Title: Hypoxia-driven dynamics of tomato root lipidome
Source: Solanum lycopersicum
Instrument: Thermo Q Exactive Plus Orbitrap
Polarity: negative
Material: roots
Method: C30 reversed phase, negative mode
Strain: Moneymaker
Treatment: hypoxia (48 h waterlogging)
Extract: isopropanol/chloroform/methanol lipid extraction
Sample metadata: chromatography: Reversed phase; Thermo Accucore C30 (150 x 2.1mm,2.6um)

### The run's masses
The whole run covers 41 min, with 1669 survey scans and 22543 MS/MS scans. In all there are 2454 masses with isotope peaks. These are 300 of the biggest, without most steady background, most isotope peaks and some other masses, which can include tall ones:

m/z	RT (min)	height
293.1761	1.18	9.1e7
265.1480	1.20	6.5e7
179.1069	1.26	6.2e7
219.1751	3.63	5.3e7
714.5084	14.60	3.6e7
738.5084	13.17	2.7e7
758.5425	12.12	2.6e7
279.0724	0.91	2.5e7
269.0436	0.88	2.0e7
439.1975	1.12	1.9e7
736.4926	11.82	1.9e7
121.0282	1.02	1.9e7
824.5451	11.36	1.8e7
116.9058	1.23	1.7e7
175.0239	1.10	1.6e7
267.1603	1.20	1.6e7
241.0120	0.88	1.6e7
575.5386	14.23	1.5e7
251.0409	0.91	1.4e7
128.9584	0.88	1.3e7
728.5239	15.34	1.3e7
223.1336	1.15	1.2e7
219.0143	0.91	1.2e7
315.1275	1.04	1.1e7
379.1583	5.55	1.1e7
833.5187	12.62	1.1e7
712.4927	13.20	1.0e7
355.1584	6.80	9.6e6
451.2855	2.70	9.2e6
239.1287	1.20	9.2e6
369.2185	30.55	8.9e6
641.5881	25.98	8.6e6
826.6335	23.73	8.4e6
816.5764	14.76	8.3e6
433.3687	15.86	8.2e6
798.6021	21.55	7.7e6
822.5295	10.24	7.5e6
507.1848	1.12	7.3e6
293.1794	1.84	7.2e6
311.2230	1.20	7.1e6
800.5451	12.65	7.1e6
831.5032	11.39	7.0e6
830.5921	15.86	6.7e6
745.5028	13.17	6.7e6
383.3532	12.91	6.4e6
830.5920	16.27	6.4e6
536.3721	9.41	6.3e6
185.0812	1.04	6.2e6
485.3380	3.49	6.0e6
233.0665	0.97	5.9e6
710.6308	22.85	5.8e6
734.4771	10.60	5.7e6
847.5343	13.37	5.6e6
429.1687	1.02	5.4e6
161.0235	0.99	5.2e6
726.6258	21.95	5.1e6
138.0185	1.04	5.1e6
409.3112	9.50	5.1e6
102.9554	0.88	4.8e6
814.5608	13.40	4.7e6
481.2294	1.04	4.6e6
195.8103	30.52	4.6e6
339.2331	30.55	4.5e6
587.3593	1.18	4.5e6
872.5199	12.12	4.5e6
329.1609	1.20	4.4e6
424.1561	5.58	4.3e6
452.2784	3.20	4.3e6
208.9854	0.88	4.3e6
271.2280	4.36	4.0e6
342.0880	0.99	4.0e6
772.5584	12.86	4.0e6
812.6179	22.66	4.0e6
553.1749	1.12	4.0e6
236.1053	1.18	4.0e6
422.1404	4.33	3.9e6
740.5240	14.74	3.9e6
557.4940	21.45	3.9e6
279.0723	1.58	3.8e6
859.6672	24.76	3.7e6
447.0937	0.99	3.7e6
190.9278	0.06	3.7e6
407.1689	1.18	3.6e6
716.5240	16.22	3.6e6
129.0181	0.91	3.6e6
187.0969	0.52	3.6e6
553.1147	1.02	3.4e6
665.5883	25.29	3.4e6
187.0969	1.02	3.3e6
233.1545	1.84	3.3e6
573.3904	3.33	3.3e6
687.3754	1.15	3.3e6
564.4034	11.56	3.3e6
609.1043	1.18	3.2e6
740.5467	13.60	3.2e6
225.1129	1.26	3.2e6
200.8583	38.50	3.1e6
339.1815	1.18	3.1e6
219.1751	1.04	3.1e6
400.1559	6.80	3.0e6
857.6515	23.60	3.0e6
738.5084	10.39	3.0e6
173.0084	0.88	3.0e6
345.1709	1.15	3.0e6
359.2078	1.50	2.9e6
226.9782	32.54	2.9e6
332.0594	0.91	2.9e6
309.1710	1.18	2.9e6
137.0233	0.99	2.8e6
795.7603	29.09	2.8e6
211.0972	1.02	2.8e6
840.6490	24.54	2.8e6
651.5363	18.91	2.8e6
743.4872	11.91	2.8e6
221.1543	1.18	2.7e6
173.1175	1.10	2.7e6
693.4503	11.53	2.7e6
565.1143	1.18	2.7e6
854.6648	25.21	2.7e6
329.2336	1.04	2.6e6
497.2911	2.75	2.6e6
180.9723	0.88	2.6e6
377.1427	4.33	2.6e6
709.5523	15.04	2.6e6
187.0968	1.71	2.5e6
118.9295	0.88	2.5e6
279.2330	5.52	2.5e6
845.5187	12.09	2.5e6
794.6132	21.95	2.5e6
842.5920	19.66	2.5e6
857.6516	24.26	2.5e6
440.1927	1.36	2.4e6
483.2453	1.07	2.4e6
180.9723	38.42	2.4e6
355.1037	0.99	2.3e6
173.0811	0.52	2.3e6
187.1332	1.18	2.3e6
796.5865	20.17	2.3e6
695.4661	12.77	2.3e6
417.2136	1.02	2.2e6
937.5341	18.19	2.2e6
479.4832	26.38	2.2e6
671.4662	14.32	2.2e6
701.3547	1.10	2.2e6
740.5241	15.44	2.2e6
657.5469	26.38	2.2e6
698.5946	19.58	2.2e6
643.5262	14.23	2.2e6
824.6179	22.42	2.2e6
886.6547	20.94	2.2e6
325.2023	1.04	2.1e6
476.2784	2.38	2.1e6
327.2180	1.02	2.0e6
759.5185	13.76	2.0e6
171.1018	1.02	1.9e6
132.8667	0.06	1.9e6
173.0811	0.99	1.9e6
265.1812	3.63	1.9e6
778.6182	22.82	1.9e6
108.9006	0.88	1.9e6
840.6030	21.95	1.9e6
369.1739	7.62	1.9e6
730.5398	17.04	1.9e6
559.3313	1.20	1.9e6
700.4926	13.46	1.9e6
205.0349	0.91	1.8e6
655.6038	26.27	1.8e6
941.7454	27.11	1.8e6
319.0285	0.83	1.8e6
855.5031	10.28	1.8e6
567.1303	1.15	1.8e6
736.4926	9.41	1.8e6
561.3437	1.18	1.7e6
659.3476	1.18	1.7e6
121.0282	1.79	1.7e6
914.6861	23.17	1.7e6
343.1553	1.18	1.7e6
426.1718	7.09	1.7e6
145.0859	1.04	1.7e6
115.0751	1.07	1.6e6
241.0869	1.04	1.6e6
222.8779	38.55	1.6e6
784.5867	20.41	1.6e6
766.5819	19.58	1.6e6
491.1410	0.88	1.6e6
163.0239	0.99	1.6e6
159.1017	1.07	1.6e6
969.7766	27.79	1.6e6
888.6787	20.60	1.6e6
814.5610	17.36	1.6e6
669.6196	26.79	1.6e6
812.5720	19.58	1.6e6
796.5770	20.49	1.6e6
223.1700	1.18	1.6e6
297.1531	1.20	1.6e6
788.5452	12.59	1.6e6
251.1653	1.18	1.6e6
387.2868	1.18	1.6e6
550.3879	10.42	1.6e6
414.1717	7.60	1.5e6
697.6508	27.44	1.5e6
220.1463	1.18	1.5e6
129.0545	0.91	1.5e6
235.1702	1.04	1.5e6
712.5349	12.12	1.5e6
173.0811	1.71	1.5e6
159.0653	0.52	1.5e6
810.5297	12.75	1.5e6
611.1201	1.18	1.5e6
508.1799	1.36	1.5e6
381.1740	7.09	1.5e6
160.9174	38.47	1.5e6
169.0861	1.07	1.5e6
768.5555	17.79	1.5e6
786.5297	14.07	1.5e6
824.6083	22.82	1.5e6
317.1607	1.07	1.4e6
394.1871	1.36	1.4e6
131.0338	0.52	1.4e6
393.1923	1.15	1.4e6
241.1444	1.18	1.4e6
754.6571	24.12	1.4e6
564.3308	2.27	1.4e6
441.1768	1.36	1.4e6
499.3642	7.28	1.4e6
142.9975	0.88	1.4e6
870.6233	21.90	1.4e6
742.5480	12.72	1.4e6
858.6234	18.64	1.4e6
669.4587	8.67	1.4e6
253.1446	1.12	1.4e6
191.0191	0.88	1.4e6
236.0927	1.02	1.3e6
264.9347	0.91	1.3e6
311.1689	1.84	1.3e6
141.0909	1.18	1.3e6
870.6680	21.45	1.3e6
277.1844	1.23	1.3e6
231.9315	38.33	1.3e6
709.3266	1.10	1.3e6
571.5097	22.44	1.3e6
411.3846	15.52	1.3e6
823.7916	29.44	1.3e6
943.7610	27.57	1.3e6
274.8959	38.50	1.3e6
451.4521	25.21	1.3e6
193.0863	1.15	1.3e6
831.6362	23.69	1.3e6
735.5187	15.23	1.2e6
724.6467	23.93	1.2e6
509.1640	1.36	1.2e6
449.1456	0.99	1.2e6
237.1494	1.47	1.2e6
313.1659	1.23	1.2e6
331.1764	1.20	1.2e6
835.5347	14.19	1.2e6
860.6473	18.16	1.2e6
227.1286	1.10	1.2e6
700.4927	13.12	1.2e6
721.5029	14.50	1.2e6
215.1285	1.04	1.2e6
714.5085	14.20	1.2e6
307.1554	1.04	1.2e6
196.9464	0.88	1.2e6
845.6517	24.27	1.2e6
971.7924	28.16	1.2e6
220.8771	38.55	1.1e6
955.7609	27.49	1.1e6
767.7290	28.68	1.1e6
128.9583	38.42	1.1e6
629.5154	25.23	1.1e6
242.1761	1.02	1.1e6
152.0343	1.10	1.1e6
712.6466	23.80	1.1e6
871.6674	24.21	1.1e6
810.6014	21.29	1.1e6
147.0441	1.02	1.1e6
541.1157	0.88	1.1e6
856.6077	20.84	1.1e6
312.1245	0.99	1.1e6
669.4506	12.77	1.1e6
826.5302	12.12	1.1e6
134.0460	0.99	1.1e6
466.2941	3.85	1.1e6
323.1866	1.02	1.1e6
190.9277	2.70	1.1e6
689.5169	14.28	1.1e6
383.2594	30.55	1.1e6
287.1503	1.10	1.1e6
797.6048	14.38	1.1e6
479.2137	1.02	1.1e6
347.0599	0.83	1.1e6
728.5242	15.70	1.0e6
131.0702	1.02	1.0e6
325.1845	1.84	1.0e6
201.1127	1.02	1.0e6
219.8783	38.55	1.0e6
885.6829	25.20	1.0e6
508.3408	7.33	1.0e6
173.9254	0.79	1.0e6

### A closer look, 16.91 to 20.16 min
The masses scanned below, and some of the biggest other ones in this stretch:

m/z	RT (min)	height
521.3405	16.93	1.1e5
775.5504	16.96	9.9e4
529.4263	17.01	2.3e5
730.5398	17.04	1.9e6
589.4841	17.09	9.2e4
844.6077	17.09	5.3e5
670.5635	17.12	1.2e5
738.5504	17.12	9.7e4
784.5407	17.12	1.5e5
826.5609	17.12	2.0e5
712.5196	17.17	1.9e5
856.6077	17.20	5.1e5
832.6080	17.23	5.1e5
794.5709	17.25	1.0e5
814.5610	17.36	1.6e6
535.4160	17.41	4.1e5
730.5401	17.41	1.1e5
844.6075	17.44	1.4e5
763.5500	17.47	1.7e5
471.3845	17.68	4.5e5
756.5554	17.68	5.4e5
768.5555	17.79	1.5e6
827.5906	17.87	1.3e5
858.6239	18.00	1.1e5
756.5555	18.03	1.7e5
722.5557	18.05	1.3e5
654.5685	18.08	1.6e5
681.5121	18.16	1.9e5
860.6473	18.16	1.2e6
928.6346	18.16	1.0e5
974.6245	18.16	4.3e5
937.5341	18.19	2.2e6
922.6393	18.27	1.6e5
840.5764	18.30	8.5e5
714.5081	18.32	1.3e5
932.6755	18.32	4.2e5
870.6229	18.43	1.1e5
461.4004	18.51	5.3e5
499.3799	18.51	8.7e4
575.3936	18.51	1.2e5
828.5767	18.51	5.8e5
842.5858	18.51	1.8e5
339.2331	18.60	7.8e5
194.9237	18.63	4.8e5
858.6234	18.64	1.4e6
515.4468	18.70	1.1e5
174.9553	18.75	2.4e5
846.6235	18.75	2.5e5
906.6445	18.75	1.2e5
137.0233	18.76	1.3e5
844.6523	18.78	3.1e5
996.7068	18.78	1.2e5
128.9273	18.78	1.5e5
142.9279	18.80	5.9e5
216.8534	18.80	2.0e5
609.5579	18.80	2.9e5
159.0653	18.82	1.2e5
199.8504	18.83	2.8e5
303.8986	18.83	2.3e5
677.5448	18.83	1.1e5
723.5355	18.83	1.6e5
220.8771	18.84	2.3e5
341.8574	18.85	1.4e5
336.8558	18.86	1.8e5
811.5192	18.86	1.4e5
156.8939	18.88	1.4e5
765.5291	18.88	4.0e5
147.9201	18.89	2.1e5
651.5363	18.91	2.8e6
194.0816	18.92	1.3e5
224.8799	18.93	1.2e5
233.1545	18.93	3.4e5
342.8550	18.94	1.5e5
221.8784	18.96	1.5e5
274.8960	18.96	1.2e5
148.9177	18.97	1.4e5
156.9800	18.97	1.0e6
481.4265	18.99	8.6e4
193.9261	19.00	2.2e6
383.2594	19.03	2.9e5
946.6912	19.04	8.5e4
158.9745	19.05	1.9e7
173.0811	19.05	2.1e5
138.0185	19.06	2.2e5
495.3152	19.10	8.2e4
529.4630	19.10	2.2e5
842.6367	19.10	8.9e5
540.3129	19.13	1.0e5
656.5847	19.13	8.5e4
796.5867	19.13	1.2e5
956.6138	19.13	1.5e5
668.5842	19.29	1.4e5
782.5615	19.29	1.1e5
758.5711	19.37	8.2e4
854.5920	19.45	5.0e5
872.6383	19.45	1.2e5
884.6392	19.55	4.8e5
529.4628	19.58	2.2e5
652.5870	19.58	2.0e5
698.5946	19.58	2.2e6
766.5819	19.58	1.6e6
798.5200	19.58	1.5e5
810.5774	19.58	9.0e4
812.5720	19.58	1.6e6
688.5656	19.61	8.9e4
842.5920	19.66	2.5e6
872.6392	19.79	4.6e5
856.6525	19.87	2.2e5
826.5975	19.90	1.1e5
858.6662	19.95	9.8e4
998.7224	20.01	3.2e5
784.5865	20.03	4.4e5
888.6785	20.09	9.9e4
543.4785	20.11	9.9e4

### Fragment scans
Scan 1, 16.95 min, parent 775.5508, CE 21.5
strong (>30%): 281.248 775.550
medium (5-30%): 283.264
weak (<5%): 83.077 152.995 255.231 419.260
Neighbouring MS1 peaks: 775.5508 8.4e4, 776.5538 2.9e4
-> Level 3: PG 18:0_18:1 | C42H81O10P | [M-H]-.
Assigned peaks: 152.995 C3H6O5P-; 281.248 C18H33O2-; 283.264 C18H35O2-; 419.260 C28H35O3-; 775.550 precursor

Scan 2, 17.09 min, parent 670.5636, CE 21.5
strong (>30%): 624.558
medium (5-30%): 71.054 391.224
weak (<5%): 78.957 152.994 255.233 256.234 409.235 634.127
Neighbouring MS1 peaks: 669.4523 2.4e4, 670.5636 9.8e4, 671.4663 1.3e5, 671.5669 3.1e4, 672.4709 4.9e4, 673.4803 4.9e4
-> Losses from the precursor: CH2O2 to 624.558. Candidate ion formulas, none certain: C39H76NO7- 0.66. Under C39H76NO7-: assigned product ions: 624.558 C38H74NO5-, 255.233 C16H31O2-.

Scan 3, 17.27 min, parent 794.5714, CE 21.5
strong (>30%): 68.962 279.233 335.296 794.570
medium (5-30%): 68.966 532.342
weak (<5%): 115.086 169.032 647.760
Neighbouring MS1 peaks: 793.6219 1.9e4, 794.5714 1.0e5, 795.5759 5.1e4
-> Tentative composition C45H81NO8P-. This ion alone may not settle the call. Estimated probability 0.87.
Assigned peaks: 279.233 C18H31O2-; 335.296 C22H39O2-; 532.342 C27H51NO7P-; 794.570 precursor

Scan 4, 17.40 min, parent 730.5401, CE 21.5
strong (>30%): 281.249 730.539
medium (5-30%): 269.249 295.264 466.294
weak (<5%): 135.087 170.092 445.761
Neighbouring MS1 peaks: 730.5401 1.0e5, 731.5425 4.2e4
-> Ion C40H77NO8P-, likely [M-H]- of C40H78NO8P; structure open. Estimated probability 0.98.
Assigned peaks: 269.249 C17H33O2-; 281.249 C18H33O2-; 295.264 C19H35O2-; 466.294 C22H45NO7P-; 730.539 precursor

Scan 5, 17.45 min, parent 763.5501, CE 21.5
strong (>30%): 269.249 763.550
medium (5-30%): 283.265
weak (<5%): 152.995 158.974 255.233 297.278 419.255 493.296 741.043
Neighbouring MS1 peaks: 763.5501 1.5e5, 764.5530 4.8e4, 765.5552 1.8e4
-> Level 3: PG 17:0_18:0 | C41H81O10P | [M-H]-.
Assigned peaks: 255.233 C16H31O2-; 269.249 C17H33O2-; 283.265 C18H35O2-; 763.550 precursor

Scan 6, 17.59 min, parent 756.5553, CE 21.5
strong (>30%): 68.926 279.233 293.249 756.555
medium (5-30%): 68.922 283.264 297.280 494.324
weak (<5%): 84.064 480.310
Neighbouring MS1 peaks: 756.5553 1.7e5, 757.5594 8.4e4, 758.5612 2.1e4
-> Ion formula C42H79NO8P-; adduct and structure open. Estimated probability 1.00. Class: Glycerophospholipids.
Assigned peaks: 279.233 C18H31O2-; 283.264 C18H35O2-; 293.249 C19H33O2-; 297.280 C19H37O2-; 494.324 C24H49NO7P-; 756.555 precursor

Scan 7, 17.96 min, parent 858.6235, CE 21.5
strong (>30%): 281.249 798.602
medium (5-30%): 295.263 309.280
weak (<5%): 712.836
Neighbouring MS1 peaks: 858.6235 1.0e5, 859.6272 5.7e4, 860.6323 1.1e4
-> phosphatidylcholine; PC 18:1_20:1; C46H88NO8P; [M+HCOO]-.
Assigned peaks: 281.249 C18H33O2-; 295.263 C19H35O2-; 309.280 C20H37O2-; 798.602 C45H85NO8P- (loss of C2H4O2)

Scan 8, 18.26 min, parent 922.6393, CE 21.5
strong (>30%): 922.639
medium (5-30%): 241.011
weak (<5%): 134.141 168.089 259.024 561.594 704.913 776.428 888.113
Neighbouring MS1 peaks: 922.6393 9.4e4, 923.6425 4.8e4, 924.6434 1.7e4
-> Tentatively the lipid PI-Cer 41:1;O2 (C47H92NO11P, [M+HCOO]-). Estimated probability 0.63.
Assigned peaks: 241.011 C6H10O8P-; 259.024 C13H7O6-; 922.639 precursor

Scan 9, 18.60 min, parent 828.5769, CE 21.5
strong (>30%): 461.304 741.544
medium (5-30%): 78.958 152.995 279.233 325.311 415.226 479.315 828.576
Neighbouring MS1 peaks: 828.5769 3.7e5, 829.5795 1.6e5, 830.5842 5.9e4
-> The fragments point to phosphatidylserine: PS 18:2_21:0, C45H84NO10P, [M-H]-.
Assigned peaks: 279.233 C18H31O2-; 325.311 C21H41O2-; 415.226 C21H36O6P-; 461.304 C24H46O6P-; 479.315 C24H48O7P-; 741.544 C42H78O8P- (loss of C3H5NO2); 828.576 precursor

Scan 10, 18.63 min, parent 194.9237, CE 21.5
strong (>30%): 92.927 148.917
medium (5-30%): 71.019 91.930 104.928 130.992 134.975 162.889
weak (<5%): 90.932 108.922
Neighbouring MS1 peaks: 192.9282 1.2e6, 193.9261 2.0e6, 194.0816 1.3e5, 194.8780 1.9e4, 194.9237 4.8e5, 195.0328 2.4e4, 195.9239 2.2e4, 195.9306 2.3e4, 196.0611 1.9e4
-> Likely inorganic or metal-containing ion. Estimated probability 0.80.

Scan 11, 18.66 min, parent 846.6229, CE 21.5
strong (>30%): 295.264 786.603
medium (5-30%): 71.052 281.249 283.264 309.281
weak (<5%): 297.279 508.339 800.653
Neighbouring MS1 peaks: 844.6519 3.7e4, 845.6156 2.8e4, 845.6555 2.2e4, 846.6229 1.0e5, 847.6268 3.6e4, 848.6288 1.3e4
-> Fragments are those of a phosphatidylcholine. Mass fits PC 18:0_19:1, C45H88NO8P, as [M+HCOO]-.
Assigned peaks: 281.249 C18H33O2-; 283.264 C18H35O2-; 295.264 C19H35O2-; 309.281 C20H37O2-; 786.603 C44H85NO8P- (loss of C2H4O2)

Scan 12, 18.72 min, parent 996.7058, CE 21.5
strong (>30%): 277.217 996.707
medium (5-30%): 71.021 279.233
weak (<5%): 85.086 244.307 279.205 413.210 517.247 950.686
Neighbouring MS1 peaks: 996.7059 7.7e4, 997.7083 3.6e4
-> Tentative composition C59H99NO9P-. Estimated probability 0.81.
Assigned peaks: 277.217 C18H29O2-; 279.233 C18H31O2-; 413.210 C21H34O6P-; 996.707 precursor

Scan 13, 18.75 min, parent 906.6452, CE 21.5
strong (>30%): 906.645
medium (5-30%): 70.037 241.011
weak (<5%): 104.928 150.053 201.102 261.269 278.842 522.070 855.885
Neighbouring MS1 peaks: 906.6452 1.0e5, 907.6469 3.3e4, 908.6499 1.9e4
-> Tentative composition C48H93NO12P-. This scan alone may not settle the call.

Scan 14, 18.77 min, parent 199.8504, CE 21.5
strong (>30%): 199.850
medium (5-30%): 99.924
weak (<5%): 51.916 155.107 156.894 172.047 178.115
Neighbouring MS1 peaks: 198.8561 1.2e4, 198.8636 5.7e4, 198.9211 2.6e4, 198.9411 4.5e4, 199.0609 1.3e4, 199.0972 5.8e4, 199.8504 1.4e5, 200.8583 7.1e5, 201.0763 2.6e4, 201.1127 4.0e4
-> Likely inorganic or metal-containing ion. Estimated probability 0.80.

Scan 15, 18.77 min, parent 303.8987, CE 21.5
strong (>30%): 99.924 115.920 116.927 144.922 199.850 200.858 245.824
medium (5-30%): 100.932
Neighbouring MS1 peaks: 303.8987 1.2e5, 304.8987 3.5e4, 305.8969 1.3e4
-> Likely inorganic or metal-containing ion. Estimated probability 0.80.

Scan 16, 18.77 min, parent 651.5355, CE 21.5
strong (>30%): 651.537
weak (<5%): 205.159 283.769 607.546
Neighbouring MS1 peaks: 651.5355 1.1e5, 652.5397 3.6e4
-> Ion C43H71O4-, likely [M-H]- of C43H72O4; structure open. This scan alone may not settle the call. Estimated probability 0.76.
Assigned peaks: 205.159 C14H21O-; 607.546 C42H71O2- (loss of CO2); 651.537 precursor

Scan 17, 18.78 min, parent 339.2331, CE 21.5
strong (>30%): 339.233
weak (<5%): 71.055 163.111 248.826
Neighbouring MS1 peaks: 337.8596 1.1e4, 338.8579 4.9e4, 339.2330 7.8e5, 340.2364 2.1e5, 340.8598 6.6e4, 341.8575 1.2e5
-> Tentative composition C23H31O2-.

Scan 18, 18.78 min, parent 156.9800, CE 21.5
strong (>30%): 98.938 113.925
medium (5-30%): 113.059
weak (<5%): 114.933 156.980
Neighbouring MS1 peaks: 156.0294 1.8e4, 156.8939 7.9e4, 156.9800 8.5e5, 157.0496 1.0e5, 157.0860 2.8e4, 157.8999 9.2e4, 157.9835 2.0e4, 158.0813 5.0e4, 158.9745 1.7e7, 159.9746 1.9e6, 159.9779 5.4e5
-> Likely inorganic or metal-containing ion. Estimated probability 0.80.

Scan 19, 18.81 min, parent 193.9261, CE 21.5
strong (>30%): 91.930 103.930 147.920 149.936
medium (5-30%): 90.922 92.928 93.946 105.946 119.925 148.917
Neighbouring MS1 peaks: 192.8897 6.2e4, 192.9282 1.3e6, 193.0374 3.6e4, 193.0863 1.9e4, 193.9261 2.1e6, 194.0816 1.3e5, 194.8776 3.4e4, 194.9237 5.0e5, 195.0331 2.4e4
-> Likely inorganic or metal-containing ion. Estimated probability 0.80.

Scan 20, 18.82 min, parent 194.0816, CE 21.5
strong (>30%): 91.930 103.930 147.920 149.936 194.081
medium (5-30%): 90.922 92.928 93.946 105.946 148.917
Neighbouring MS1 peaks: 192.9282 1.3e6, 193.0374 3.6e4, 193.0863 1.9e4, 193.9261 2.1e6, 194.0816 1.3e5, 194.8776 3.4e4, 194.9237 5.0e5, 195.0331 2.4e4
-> Likely inorganic or metal-containing ion. Estimated probability 0.80. The spectrum may be mixed.

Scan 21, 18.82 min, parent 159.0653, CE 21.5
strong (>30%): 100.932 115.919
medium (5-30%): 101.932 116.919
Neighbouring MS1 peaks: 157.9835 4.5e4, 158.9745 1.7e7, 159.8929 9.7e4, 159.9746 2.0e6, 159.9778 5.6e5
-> Likely inorganic or metal-containing ion. Estimated probability 0.80. The spectrum may be mixed.

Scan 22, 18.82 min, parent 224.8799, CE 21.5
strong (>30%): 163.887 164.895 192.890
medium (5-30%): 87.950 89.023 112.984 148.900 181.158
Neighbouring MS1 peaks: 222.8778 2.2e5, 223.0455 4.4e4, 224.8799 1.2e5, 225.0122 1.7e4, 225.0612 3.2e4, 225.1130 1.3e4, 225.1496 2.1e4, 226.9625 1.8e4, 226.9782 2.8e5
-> Likely inorganic or metal-containing ion. Estimated probability 0.80.

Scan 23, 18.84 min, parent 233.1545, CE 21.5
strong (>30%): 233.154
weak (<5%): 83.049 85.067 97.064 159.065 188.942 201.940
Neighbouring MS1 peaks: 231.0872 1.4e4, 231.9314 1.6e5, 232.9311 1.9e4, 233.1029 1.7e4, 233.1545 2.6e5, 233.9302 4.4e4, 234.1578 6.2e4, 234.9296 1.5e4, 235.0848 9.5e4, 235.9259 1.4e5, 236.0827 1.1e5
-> Likely inorganic or metal-containing ion. This scan alone may not settle the call. Estimated probability 0.78.

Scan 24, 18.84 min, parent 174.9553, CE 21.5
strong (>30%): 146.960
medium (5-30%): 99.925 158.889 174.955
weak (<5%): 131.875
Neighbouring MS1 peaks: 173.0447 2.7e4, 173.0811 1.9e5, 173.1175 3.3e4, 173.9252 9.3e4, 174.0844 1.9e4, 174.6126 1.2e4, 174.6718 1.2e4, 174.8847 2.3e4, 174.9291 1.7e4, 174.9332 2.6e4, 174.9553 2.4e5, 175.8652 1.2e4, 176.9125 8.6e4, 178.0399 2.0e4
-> Likely inorganic or metal-containing ion. This scan alone may not settle the call. Estimated probability 0.78.

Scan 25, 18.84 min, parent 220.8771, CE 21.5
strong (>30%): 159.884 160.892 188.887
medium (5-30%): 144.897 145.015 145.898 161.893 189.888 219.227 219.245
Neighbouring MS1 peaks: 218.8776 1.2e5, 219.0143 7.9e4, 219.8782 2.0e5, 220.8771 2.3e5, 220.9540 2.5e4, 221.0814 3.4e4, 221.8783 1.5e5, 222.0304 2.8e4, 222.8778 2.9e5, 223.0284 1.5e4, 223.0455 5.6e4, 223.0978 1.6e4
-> Likely inorganic or metal-containing ion. Estimated probability 0.80.

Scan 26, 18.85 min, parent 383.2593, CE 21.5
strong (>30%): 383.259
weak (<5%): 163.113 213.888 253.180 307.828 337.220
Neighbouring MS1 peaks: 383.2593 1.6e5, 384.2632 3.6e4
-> Tentative composition C25H35O3-.

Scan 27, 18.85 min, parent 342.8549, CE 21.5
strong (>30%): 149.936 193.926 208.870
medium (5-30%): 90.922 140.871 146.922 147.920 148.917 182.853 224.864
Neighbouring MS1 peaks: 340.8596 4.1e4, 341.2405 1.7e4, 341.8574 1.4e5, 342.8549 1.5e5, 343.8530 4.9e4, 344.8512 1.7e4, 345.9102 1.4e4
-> Likely inorganic or metal-containing ion. Estimated probability 0.80.

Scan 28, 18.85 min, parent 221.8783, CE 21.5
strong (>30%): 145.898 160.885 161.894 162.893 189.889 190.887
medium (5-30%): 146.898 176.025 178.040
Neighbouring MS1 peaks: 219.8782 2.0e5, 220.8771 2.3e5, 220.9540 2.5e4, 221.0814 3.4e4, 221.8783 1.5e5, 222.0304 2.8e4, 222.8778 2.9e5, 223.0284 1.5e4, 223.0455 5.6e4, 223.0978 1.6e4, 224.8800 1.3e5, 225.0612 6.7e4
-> Likely inorganic or metal-containing ion. Estimated probability 0.80.

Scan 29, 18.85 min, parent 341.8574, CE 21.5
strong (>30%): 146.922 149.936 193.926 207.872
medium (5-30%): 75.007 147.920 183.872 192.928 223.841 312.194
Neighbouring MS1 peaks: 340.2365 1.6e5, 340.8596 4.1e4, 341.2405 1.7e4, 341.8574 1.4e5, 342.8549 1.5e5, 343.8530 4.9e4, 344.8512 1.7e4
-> Likely inorganic or metal-containing ion. Estimated probability 0.80.

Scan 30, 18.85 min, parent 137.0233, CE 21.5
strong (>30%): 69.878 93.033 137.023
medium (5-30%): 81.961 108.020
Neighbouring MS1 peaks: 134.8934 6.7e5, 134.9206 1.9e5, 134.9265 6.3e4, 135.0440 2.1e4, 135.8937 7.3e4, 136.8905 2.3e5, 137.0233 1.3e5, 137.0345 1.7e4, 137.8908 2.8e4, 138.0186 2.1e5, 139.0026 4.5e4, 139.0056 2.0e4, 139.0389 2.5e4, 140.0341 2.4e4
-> Likely inorganic or metal-containing ion. This scan alone may not settle the call. Estimated probability 0.78. The spectrum may be mixed.

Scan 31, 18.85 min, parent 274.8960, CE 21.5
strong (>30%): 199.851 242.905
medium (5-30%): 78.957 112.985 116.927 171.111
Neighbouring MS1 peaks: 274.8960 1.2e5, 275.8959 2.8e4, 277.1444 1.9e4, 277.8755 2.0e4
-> Likely inorganic or metal-containing ion. Estimated probability 0.80.

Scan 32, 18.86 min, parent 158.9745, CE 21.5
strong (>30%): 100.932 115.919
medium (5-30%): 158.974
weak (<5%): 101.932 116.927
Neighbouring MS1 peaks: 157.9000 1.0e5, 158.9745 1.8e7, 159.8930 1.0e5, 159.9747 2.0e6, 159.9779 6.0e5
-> Likely inorganic or metal-containing ion. Estimated probability 0.80.

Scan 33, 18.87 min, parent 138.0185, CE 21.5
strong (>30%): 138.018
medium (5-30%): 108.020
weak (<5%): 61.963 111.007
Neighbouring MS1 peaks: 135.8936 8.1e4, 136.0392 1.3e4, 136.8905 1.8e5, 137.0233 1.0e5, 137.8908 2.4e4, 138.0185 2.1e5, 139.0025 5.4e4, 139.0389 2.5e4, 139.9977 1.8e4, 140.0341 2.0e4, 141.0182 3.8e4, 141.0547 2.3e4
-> Likely inorganic or metal-containing ion. This scan alone may not settle the call. Estimated probability 0.78.

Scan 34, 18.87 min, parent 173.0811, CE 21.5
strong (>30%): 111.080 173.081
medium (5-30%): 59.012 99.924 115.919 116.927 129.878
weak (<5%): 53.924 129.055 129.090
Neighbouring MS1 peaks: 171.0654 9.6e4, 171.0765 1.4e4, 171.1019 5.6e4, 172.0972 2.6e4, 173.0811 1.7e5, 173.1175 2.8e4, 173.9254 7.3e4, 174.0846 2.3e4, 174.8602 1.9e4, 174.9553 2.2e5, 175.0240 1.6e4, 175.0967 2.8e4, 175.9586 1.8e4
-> Likely inorganic or metal-containing ion. This scan alone may not settle the call. Estimated probability 0.78.

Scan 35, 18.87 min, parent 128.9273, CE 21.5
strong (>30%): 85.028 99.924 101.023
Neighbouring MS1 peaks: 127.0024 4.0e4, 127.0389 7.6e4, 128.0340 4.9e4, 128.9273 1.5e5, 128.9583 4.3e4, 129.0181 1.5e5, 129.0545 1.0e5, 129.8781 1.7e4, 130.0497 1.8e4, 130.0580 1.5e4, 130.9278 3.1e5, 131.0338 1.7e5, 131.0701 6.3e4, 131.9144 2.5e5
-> Likely inorganic or metal-containing ion. This scan alone may not settle the call. Estimated probability 0.78. The spectrum may be mixed.

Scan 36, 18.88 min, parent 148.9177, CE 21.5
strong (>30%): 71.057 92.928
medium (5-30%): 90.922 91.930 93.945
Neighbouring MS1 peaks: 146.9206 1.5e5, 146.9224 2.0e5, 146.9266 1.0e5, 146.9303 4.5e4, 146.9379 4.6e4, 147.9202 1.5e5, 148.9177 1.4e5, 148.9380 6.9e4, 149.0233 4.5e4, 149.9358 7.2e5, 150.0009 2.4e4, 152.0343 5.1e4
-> Likely inorganic or metal-containing ion. Estimated probability 0.65.

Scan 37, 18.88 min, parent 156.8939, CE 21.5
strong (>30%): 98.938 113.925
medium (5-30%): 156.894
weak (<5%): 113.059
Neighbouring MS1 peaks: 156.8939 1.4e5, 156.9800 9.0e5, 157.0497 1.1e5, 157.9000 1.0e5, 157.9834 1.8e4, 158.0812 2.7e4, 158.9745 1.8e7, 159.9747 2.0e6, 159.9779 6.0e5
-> Likely inorganic or metal-containing ion. Estimated probability 0.80. The spectrum may be mixed.

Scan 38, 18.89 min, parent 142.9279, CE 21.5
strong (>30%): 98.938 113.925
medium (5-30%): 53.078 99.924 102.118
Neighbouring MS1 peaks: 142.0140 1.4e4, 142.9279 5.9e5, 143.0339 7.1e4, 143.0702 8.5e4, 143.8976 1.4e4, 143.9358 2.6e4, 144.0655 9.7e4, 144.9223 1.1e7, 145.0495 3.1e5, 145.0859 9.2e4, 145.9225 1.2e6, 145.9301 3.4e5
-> Likely inorganic or metal-containing ion. Estimated probability 0.80.

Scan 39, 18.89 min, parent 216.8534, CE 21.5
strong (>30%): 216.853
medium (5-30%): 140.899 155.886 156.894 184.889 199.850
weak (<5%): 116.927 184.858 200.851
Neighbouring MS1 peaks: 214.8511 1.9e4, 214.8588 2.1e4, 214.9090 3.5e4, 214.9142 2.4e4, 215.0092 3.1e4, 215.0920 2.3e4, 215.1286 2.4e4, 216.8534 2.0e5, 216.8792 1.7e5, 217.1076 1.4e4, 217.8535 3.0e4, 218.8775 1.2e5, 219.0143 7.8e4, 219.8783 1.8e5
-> Likely inorganic or metal-containing ion. Estimated probability 0.80.

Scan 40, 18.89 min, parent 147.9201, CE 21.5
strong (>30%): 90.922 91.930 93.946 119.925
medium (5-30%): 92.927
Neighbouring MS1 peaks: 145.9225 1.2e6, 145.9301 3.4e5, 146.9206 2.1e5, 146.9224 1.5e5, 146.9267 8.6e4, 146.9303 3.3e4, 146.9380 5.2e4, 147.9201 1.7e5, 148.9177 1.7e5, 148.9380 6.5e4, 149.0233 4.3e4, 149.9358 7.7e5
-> Likely inorganic or metal-containing ion. Estimated probability 0.80.

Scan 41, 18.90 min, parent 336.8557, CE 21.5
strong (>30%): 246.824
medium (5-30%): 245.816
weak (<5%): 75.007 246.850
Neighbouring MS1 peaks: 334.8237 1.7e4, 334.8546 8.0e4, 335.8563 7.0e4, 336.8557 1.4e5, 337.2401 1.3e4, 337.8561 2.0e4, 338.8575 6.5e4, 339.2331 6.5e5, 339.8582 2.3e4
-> Likely inorganic or metal-containing ion. Estimated probability 0.80.

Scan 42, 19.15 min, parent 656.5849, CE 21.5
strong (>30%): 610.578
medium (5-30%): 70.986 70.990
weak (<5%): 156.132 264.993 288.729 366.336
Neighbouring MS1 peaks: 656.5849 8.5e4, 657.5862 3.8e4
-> Tentative composition C39H78NO6-. Estimated probability 0.57. Class: Sphingolipids.
Assigned peaks: 610.578 C38H76NO4- (loss of CH2O2)

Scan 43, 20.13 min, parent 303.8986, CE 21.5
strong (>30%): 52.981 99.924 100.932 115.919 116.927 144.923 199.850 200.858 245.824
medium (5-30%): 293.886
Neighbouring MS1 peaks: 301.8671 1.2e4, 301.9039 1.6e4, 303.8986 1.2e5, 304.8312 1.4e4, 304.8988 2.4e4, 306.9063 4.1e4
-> Likely inorganic or metal-containing ion. Estimated probability 0.80.

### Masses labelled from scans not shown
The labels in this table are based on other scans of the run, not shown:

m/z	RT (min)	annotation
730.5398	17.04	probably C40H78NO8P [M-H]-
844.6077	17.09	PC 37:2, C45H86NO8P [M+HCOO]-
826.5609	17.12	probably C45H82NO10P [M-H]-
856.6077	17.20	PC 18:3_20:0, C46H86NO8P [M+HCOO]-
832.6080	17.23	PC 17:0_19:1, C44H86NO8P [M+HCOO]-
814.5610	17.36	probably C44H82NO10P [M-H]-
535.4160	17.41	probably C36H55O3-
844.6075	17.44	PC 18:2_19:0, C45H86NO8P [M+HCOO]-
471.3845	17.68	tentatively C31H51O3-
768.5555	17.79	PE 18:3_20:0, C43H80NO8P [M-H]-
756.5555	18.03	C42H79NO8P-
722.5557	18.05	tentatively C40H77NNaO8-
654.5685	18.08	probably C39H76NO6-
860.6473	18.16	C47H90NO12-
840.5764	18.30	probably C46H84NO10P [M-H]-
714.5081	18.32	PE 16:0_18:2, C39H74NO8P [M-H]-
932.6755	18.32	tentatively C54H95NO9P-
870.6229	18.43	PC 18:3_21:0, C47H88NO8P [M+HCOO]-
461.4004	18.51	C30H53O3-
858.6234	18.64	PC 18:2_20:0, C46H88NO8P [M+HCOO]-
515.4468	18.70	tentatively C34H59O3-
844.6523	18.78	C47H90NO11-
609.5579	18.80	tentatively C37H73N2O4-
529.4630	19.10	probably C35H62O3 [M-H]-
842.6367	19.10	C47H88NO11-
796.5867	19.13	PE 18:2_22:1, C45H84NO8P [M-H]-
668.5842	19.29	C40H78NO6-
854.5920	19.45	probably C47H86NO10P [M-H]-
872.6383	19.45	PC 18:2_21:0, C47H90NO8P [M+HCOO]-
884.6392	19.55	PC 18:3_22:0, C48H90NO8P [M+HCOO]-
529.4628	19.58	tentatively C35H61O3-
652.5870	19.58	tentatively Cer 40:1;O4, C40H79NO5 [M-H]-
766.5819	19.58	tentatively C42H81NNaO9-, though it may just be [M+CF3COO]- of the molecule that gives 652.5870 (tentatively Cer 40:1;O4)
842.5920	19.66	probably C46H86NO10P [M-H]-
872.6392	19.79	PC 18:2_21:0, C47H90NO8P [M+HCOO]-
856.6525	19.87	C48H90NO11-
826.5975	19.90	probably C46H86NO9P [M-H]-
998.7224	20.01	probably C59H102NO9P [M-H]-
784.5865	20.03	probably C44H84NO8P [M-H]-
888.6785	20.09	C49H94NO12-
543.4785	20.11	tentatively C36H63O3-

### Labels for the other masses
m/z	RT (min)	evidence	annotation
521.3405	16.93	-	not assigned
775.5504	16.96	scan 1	PG 18:0_18:1 or its isomer BMP, C42H81O10P [M-H]-
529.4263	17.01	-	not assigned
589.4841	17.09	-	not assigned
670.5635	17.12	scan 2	not assigned
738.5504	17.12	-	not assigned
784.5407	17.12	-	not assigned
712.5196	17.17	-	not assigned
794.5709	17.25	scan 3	tentatively C45H81NO8P-
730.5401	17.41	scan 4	probably C40H78NO8P [M-H]-
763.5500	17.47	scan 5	PG 17:0_18:0 or its isomer BMP, C41H81O10P [M-H]-
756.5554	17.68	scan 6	C42H79NO8P-
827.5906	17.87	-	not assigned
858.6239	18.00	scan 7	PC 18:1_20:1, C46H88NO8P [M+HCOO]-
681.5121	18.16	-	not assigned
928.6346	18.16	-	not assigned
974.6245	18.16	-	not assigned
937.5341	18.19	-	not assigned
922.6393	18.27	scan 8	tentatively PI-Cer 41:1;O2, C47H92NO11P [M+HCOO]-
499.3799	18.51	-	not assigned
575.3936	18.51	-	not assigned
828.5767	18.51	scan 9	PS 18:2_21:0, C45H84NO10P [M-H]-
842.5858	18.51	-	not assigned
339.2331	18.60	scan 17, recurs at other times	tentatively C23H31O2- (perhaps background, or a peak's tail)
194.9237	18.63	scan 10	probably an inorganic or metal-containing ion
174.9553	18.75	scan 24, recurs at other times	probably an inorganic or metal-containing ion (perhaps background, or a peak's tail)
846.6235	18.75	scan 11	PC 18:0_19:1, C45H88NO8P [M+HCOO]-
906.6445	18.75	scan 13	tentatively C48H93NO12P-
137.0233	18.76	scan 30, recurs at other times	probably an inorganic or metal-containing ion (perhaps background, or a peak's tail)
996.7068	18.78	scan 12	tentatively C59H99NO9P-
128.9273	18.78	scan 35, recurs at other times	probably an inorganic or metal-containing ion (perhaps background, or a peak's tail)
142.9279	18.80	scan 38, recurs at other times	probably an inorganic or metal-containing ion (perhaps background, or a peak's tail)
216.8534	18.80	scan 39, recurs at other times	probably an inorganic or metal-containing ion (perhaps background, or a peak's tail)
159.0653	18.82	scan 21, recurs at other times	probably an inorganic or metal-containing ion (perhaps background, or a peak's tail)
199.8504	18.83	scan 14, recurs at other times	probably an inorganic or metal-containing ion (perhaps background, or a peak's tail)
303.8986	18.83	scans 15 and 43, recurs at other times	probably an inorganic or metal-containing ion (perhaps background, or a peak's tail)
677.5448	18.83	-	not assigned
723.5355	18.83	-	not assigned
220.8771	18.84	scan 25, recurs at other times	probably an inorganic or metal-containing ion (perhaps background, or a peak's tail)
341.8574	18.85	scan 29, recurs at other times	probably an inorganic or metal-containing ion (perhaps background, or a peak's tail)
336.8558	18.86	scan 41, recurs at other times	probably an inorganic or metal-containing ion (perhaps background, or a peak's tail)
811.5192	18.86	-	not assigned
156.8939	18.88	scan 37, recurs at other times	probably an inorganic or metal-containing ion (perhaps background, or a peak's tail)
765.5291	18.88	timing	probably [M+CF3COO]- of the molecule that gives 651.5363 (C43H72O4)
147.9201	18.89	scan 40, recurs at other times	probably an inorganic or metal-containing ion (perhaps background, or a peak's tail)
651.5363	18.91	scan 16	probably C43H72O4 [M-H]-
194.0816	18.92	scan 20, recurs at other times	probably an inorganic or metal-containing ion (perhaps background, or a peak's tail)
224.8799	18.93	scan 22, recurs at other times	probably an inorganic or metal-containing ion (perhaps background, or a peak's tail)
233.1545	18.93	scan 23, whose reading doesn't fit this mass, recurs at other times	not assigned (perhaps background, or a peak's tail)
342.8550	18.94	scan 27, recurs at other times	probably an inorganic or metal-containing ion (perhaps background, or a peak's tail)
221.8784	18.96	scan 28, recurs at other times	probably an inorganic or metal-containing ion (perhaps background, or a peak's tail)
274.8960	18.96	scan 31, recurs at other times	probably an inorganic or metal-containing ion (perhaps background, or a peak's tail)
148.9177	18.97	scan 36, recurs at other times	probably an inorganic or metal-containing ion (perhaps background, or a peak's tail)
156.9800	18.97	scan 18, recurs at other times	probably an inorganic or metal-containing ion (perhaps background, or a peak's tail)
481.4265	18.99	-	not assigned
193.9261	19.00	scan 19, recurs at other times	probably an inorganic or metal-containing ion (perhaps background, or a peak's tail)
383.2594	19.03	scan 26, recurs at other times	tentatively C25H35O3- (perhaps background, or a peak's tail)
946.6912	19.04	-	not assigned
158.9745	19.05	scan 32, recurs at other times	probably an inorganic or metal-containing ion (perhaps background, or a peak's tail)
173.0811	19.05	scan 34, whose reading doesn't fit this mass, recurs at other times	not assigned (perhaps background, or a peak's tail)
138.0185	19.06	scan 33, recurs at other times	probably an inorganic or metal-containing ion (perhaps background, or a peak's tail)
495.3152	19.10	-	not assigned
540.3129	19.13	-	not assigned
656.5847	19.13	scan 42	tentatively C39H78NO6-
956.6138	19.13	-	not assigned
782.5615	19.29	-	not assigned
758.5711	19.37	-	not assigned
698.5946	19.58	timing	probably [M+HCOO]- of the molecule that gives 652.5870 (tentatively Cer 40:1;O4)
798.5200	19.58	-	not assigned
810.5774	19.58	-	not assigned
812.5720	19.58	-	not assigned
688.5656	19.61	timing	probably [M+Cl]- of the molecule that gives 652.5870 (tentatively Cer 40:1;O4)
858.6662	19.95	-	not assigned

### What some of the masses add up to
- At 18.91 min, 2 masses probably come from one molecule, C43H72O4: 651.5363 [M-H]- and 765.5291 [M+CF3COO]-.
- At 19.58 min, 3 masses probably come from one molecule, tentatively Cer 40:1;O4 (C40H79NO5): 652.5870 [M-H]-, 698.5946 [M+HCOO]- and 688.5656 [M+Cl]-.